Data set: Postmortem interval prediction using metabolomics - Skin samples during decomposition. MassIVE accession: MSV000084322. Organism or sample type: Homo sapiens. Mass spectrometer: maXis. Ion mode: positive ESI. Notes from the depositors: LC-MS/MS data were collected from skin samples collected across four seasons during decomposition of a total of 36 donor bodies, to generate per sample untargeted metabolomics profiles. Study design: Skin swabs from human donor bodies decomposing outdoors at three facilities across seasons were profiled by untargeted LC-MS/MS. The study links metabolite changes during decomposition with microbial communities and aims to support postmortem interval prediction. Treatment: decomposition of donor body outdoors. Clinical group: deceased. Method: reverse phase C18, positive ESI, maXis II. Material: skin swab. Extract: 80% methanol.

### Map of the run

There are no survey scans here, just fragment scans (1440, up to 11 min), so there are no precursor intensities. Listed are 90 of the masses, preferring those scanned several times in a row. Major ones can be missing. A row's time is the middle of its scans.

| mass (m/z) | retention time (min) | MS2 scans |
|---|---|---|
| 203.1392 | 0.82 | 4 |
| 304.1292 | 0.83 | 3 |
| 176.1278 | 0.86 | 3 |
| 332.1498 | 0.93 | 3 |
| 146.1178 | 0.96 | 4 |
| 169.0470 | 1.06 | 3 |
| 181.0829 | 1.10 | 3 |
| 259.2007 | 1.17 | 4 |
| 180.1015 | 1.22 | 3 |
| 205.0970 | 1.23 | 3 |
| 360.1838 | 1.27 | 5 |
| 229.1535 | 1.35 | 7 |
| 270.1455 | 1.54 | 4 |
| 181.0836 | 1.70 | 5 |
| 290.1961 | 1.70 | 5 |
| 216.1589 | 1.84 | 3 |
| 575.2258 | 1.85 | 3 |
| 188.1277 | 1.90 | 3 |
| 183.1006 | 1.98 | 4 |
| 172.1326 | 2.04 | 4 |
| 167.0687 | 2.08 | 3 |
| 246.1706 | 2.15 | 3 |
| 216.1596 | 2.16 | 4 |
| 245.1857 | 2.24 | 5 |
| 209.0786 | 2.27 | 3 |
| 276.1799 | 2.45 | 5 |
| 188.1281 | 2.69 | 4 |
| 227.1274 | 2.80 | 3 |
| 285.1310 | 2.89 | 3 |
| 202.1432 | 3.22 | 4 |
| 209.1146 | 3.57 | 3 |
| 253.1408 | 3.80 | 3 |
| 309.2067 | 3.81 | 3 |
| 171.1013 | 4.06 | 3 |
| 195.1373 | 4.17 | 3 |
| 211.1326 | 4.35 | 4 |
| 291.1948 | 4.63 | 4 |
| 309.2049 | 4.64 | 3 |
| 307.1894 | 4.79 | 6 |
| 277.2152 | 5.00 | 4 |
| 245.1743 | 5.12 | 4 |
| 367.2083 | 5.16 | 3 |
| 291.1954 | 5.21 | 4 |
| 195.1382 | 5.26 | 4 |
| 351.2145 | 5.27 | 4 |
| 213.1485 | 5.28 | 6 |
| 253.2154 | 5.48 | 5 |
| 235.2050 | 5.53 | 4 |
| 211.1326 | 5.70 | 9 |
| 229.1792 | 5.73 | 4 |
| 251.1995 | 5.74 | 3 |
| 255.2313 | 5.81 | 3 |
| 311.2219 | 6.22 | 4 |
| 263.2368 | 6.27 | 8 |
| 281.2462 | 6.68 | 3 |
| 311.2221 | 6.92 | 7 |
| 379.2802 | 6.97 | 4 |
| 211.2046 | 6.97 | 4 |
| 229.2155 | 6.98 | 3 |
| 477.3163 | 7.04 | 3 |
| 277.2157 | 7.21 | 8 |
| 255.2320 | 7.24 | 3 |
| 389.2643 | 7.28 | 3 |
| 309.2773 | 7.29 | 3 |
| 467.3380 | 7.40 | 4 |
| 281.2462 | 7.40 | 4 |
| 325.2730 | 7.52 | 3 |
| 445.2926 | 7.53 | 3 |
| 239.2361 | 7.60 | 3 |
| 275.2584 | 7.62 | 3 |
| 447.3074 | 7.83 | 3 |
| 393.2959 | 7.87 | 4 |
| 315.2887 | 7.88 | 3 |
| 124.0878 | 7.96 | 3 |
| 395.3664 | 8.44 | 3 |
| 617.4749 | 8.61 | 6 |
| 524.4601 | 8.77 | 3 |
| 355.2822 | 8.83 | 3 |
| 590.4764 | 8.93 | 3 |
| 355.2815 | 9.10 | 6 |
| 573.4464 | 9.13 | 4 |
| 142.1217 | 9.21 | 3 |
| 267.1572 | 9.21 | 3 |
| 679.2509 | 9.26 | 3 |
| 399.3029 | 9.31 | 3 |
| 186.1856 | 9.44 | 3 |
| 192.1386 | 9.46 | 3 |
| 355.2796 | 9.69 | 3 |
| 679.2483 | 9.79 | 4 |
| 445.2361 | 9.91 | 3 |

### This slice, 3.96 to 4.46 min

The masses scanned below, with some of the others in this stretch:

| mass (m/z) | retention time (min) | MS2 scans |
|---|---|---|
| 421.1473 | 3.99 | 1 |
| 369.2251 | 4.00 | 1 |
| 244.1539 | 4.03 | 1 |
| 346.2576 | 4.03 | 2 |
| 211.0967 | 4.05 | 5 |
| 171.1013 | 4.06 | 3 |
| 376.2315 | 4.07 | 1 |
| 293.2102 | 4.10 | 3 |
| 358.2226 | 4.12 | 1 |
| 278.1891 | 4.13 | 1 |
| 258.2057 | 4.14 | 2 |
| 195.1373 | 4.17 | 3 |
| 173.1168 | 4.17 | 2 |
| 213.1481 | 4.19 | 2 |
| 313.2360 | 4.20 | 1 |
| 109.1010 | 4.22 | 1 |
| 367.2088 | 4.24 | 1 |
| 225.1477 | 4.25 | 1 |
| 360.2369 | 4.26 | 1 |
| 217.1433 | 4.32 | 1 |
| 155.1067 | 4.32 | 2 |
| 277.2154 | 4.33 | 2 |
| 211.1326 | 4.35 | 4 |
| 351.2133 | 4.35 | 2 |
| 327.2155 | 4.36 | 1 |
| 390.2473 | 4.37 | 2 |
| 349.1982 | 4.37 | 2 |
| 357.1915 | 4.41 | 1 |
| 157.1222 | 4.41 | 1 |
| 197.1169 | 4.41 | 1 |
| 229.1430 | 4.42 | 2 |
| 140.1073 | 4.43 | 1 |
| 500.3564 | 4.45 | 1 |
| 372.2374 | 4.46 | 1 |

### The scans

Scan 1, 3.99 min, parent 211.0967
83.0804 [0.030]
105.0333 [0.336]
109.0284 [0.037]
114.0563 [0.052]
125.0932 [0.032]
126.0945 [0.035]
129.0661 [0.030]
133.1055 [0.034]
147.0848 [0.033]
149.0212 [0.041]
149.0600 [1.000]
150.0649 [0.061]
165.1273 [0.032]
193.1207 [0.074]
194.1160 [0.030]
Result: Likely 2-(2-Hydroxyethoxy)ethyl benzoate, O=C(OCCOCCO)c1ccccc1 (C11H14O4, [M+H]+). A better scan would help confirm this.
Assigned peaks:
105.0333 C7H5O+ benzoyl
149.0600 C9H9O2+ (piece *CCOC(=O)c1ccccc1)
Ranked candidates for C11H14O4 [M+H]+:
76% 2-(2-Hydroxyethoxy)ethyl benzoate, O=C(OCCOCCO)c1ccccc1
24% none of these

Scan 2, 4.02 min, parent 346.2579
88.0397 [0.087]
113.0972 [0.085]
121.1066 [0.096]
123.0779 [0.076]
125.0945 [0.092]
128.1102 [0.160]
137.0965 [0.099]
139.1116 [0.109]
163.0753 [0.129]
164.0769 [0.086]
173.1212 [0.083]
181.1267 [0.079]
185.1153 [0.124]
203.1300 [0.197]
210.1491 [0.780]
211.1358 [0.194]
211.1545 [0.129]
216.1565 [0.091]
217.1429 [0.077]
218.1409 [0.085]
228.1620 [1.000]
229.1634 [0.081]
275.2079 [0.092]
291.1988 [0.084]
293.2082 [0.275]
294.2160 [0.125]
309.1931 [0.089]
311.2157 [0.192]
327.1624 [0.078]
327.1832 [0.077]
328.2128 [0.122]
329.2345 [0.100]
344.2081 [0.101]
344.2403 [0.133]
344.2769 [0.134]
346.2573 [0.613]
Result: Ion C18H36NO5+, likely [M+H]+ of C18H35NO5; structure open. A better scan would help confirm this.
Assigned peaks:
88.0397 C3H6NO2+
113.0972 C7H13O+
125.0945 C8H13O+
137.0965 C9H13O+
139.1116 C9H15O+
163.0753 C10H11O2+
185.1153 C10H17O3+
203.1300 C10H19O4+
217.1429 C11H21O4+
218.1409 C10H20NO4+
228.1620 C12H22NO3+
293.2082 C18H29O3+ (2 H2O + NH3 lost)
329.2345 C18H33O5+ (NH3 lost)
346.2573 precursor

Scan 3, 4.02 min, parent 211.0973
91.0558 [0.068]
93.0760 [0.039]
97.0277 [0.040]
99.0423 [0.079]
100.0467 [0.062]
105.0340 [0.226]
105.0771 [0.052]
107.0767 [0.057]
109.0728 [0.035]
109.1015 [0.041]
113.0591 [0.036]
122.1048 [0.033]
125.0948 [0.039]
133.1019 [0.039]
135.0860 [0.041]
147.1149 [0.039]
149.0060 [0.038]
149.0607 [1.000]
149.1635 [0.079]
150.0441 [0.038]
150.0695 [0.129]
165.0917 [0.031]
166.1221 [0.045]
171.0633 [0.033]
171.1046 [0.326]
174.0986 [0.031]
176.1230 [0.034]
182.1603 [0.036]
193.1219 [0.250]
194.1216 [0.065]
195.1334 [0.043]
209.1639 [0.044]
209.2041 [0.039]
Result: Ion C11H15O4+, likely [M+H]+ of C11H14O4; structure open. A better scan would help confirm this.
Assigned peaks:
91.0558 C7H7+
105.0340 C7H5O+
109.1015 C8H13+
149.0607 C9H9O2+ (C2H6O2 lost)
Ranked candidates for C11H14O4 [M+H]+:
30% 2-(2-Hydroxyethoxy)ethyl benzoate, O=C(OCCOCCO)c1ccccc1
70% none of these

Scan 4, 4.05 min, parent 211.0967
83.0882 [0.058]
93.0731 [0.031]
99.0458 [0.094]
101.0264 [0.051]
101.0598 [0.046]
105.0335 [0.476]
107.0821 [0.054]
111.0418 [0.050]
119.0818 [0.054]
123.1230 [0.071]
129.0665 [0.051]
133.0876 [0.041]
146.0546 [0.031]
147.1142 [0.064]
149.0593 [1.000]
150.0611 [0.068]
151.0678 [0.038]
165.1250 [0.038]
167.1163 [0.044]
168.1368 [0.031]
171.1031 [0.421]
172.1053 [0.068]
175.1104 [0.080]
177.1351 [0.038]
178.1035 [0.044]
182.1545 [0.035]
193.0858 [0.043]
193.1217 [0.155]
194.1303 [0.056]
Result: Ion C11H15O4+, likely [M+H]+ of C11H14O4; structure open.
Assigned peaks:
99.0458 C5H7O2+
101.0598 C5H9O2+
105.0335 C7H5O+
149.0593 C9H9O2+ (C2H6O2 lost)
193.0858 C11H13O3+ (H2O lost)
Ranked candidates for C11H14O4 [M+H]+:
23% 2-(2-Hydroxyethoxy)ethyl benzoate, O=C(OCCOCCO)c1ccccc1
77% none of these

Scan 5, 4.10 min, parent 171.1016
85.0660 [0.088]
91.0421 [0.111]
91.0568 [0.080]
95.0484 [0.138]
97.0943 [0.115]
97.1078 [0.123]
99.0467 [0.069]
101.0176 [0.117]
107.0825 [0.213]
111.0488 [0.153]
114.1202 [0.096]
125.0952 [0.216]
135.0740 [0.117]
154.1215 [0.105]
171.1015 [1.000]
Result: Ion formula C9H15O3+; adduct and structure open. A better scan would help confirm this.

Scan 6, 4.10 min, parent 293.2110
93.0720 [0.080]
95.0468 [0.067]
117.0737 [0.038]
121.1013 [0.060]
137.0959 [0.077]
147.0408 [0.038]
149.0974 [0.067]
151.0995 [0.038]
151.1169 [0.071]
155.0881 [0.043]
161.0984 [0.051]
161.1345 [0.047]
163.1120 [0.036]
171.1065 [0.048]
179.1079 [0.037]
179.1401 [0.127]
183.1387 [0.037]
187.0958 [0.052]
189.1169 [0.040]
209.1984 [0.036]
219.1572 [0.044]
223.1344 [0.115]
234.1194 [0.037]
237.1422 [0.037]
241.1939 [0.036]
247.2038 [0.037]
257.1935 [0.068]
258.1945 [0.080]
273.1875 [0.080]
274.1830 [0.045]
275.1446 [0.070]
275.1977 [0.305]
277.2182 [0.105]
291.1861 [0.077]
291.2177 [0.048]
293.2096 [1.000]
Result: Ion formula C18H29O3+; adduct and structure open.

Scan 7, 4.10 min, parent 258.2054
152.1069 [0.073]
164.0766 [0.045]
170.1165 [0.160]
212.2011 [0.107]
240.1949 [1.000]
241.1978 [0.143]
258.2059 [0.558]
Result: Ion C14H28NO3+, likely [M+H]+ of C14H27NO3; structure open.
Assigned peaks:
170.1165 C9H16NO2+ (C5H12O lost)
212.2011 C13H26NO+ (CH2O2 lost)
240.1949 C14H26NO2+ (H2O lost)
258.2059 precursor
Ranked candidates for C14H27NO3 [M+H]+:
26% 9-oxo-9-(pentylamino)nonanoic acid, CCCCCNC(=O)CCCCCCCC(=O)O
7% CCC(C)CNC(=O)CCCCCCCC(=O)O (in silico)
67% none of these

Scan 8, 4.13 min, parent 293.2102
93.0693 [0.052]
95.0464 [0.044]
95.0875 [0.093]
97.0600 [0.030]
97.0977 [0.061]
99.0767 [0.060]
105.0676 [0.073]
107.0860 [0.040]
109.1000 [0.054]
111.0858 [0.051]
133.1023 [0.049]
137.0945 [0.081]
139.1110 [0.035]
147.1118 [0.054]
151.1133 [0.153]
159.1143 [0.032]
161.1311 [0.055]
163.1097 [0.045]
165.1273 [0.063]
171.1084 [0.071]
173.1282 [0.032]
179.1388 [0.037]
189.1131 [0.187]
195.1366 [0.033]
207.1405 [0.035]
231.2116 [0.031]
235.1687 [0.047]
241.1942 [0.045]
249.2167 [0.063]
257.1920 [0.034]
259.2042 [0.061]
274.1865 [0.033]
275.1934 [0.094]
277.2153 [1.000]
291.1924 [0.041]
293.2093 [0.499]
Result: Ion formula probably C18H29O3+.

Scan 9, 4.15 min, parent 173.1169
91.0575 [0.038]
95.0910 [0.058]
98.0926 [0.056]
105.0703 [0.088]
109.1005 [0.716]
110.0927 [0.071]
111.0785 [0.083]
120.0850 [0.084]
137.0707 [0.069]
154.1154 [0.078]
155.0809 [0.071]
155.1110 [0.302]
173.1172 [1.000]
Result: Ion C9H17O3+, likely [M+H]+ of C9H16O3; structure open. A better scan would help confirm this.
Assigned peaks:
105.0703 C8H9+
109.1005 C8H13+ (CH2O2 + H2O lost)
173.1172 precursor

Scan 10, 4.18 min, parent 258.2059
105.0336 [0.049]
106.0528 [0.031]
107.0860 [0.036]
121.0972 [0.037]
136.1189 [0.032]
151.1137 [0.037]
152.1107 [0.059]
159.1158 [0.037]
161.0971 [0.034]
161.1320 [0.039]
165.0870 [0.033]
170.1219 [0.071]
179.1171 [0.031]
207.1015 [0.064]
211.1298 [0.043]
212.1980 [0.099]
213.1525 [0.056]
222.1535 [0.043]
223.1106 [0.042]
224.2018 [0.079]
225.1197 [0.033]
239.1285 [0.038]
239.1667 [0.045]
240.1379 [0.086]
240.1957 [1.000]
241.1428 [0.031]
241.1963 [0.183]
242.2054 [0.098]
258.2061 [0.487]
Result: Ion C14H28NO3+, likely [M+H]+ of C14H27NO3; structure open.
Assigned peaks:
105.0336 C7H5O+
240.1957 C14H26NO2+ (H2O lost)
258.2061 precursor

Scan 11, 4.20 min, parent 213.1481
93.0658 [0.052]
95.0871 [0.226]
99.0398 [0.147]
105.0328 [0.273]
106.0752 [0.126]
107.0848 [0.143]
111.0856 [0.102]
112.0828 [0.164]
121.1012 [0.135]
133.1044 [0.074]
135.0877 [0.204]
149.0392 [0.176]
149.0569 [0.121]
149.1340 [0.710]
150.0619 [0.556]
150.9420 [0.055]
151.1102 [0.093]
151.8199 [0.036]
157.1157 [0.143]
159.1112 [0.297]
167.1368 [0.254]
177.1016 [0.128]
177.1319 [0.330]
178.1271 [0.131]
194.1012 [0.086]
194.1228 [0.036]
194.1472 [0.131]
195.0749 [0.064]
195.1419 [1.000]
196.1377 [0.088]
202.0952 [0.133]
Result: Ion C12H21O3+, likely [M+H]+ of C12H20O3; structure open. Some main peaks are unassigned, so the spectrum may be mixed.

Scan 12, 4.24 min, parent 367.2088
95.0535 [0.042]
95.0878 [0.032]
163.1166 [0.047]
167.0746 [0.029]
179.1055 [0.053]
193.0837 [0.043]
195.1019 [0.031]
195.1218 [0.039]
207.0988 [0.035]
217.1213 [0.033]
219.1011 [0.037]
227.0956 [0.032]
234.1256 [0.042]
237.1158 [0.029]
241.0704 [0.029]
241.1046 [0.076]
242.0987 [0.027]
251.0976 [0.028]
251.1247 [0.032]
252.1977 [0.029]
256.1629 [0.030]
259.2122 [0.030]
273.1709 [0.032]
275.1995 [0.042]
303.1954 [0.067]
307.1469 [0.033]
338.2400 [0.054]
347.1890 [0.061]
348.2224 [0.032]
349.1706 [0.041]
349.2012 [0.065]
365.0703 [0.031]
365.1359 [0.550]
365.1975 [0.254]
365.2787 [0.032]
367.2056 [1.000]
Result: Ion formula probably C18H32NaO6+. This spectrum alone may not be enough to confirm it.

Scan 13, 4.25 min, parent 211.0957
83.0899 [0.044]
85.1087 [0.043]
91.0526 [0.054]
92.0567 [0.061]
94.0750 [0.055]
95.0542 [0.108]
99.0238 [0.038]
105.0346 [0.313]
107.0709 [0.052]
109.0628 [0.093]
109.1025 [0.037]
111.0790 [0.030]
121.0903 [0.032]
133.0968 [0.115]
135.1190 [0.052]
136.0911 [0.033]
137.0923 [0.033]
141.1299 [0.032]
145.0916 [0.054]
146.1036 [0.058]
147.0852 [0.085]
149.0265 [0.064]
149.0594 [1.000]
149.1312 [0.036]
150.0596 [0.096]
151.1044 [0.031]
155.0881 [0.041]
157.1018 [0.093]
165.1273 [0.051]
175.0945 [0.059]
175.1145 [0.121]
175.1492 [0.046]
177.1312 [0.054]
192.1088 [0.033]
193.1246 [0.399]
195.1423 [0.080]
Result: Ion formula probably C11H15O4+.
Assigned peaks:
91.0526 C7H7+
105.0346 C7H5O+
107.0709 C4H11O3+
149.0594 C9H9O2+ (C2H6O2 lost)
Ranked candidates for C11H14O4 [M+H]+:
41% 2-(2-Hydroxyethoxy)ethyl benzoate, O=C(OCCOCCO)c1ccccc1
59% none of these

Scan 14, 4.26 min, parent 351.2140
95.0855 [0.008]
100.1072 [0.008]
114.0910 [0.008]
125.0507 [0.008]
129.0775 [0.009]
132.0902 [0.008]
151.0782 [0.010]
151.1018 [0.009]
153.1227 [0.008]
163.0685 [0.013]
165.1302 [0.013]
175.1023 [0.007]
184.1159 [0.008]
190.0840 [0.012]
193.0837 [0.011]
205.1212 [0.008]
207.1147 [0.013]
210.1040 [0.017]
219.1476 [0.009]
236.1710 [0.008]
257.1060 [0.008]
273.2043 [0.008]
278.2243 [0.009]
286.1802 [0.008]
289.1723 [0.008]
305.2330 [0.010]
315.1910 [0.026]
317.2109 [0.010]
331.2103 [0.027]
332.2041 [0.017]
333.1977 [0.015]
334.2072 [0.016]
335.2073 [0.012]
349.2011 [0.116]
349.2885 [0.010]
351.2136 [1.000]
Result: Ion formula probably C18H32NaO5+. Another ion of the same compound would help confirm this.

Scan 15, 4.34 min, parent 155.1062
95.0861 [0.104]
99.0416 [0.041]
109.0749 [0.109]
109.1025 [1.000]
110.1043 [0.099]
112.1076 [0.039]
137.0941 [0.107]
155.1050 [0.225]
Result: Ion C9H15O2+, likely [M+H]+ of C9H14O2; structure open. A better scan would help confirm this.
Assigned peaks:
95.0861 C7H11+ (C2H4O2 lost)
109.1025 C8H13+ (CH2O2 lost)
155.1050 precursor
Ranked candidates for C9H14O2 [M+H]+:
34% 4-methyl-2-propan-2-yl-2,3-dihydropyran-6-one, CC1=CC(=O)OC(C(C)C)C1
14% 2-nonen-4-olide, CCCCCC1C=CC(=O)O1
3% 2-butan-2-yl-2,3-dihydropyran-6-one, CCC(C)C1CC=CC(=O)O1
3% 2-butyl-3-methyl-2H-furan-5-one, CCCCC1OC(=O)C=C1C
3% 2-(3-methylcyclohexen-1-yl)acetic acid, CC1C=C(CC(=O)O)CCC1
43% none of these

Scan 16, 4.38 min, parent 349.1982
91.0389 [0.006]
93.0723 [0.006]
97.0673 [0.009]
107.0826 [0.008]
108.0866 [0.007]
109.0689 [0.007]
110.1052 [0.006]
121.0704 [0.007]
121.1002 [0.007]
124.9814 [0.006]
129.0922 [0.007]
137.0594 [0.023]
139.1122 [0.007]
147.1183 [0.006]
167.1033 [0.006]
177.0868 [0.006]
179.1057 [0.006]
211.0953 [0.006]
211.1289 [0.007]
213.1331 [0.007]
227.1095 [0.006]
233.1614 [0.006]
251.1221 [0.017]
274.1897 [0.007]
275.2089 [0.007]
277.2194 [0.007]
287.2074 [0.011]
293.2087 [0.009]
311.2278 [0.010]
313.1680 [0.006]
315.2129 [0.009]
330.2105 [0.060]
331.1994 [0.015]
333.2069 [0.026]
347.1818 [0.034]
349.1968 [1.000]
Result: Ion formula probably C18H30NaO5+. Another ion of the same compound would help confirm this.

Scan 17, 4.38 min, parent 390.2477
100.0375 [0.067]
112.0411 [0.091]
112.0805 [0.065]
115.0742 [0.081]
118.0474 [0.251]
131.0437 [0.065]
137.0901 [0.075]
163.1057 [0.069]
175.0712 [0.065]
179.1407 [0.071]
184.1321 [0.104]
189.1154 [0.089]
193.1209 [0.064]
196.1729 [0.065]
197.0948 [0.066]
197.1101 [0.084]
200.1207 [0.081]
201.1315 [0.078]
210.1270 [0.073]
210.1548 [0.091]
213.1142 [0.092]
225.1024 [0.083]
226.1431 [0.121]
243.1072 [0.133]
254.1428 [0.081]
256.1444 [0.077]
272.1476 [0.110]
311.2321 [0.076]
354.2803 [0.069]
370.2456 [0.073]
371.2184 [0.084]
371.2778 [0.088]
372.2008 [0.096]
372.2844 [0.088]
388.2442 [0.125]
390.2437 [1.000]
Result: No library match. No confident formula. Neutral losses: HF to 370.2456. Low-mass fragments fit 112.0411 C5H6NO2+.

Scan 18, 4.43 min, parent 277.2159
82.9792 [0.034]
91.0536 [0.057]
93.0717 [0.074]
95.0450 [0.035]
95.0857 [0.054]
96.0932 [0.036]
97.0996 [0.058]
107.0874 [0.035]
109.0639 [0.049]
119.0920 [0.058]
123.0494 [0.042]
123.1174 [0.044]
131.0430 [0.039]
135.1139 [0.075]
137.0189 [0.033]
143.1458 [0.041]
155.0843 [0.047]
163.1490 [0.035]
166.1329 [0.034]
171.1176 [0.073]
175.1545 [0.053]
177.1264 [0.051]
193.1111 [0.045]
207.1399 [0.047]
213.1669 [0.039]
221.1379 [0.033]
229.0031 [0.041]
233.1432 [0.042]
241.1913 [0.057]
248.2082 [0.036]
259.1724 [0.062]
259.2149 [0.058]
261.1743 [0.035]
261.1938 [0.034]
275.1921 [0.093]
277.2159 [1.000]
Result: Ion formula C18H29O2+; adduct and structure open. A better scan would help confirm this.

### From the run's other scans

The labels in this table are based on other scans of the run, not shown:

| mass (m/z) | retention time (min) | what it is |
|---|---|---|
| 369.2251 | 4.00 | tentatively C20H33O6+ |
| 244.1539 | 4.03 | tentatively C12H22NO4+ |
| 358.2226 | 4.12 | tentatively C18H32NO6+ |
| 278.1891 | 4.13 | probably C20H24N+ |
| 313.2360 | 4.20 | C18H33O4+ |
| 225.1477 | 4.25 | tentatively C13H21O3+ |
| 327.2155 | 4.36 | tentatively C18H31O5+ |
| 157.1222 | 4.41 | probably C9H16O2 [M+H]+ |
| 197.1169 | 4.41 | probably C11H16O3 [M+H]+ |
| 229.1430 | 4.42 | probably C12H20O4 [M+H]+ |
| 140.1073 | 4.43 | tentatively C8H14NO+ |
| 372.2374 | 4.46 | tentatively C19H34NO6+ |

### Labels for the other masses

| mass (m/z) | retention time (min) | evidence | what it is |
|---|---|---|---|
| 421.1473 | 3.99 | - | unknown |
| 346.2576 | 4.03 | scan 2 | probably C18H35NO5 [M+H]+ |
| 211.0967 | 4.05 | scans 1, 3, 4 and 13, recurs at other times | likely 2-(2-Hydroxyethoxy)ethyl benzoate, C11H14O4 [M+H]+, usually a lab contaminant (perhaps background, or a peak's tail) |
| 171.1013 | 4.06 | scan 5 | probably C9H15O3+ |
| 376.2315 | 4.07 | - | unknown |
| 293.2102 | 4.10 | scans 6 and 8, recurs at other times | probably C18H29O3+ (perhaps background, or a peak's tail) |
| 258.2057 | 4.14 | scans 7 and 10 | probably C14H27NO3 [M+H]+ |
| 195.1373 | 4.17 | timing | probably [M+H-H2O]+ of the molecule that gives 213.1481 (C12H20O3) |
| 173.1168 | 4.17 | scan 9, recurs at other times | probably C9H16O3 [M+H]+ (perhaps background, or a peak's tail) |
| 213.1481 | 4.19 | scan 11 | probably C12H20O3 [M+H]+ (the spectrum may be mixed) |
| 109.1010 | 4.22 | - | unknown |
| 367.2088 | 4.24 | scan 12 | tentatively C18H32NaO6+ |
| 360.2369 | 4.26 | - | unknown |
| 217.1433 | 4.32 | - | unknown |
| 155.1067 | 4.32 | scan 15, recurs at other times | probably C9H14O2 [M+H]+ (perhaps background, or a peak's tail) |
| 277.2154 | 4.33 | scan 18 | probably C18H29O2+ |
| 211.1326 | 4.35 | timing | probably [M+H-H2O]+ of the molecule that gives 229.1430 (C12H20O4) |
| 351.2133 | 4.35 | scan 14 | tentatively C18H32NaO5+ |
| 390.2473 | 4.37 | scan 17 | unknown |
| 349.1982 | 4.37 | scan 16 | tentatively C18H30NaO5+ |
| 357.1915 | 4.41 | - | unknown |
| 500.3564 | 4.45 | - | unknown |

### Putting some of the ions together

- At 4.19 min, 2 masses probably come from one molecule, C12H20O3: 213.1481 [M+H]+ and 195.1373 [M+H-H2O]+.
- At 4.42 min, 2 masses probably come from one molecule, C12H20O4: 229.1430 [M+H]+ and 211.1326 [M+H-H2O]+.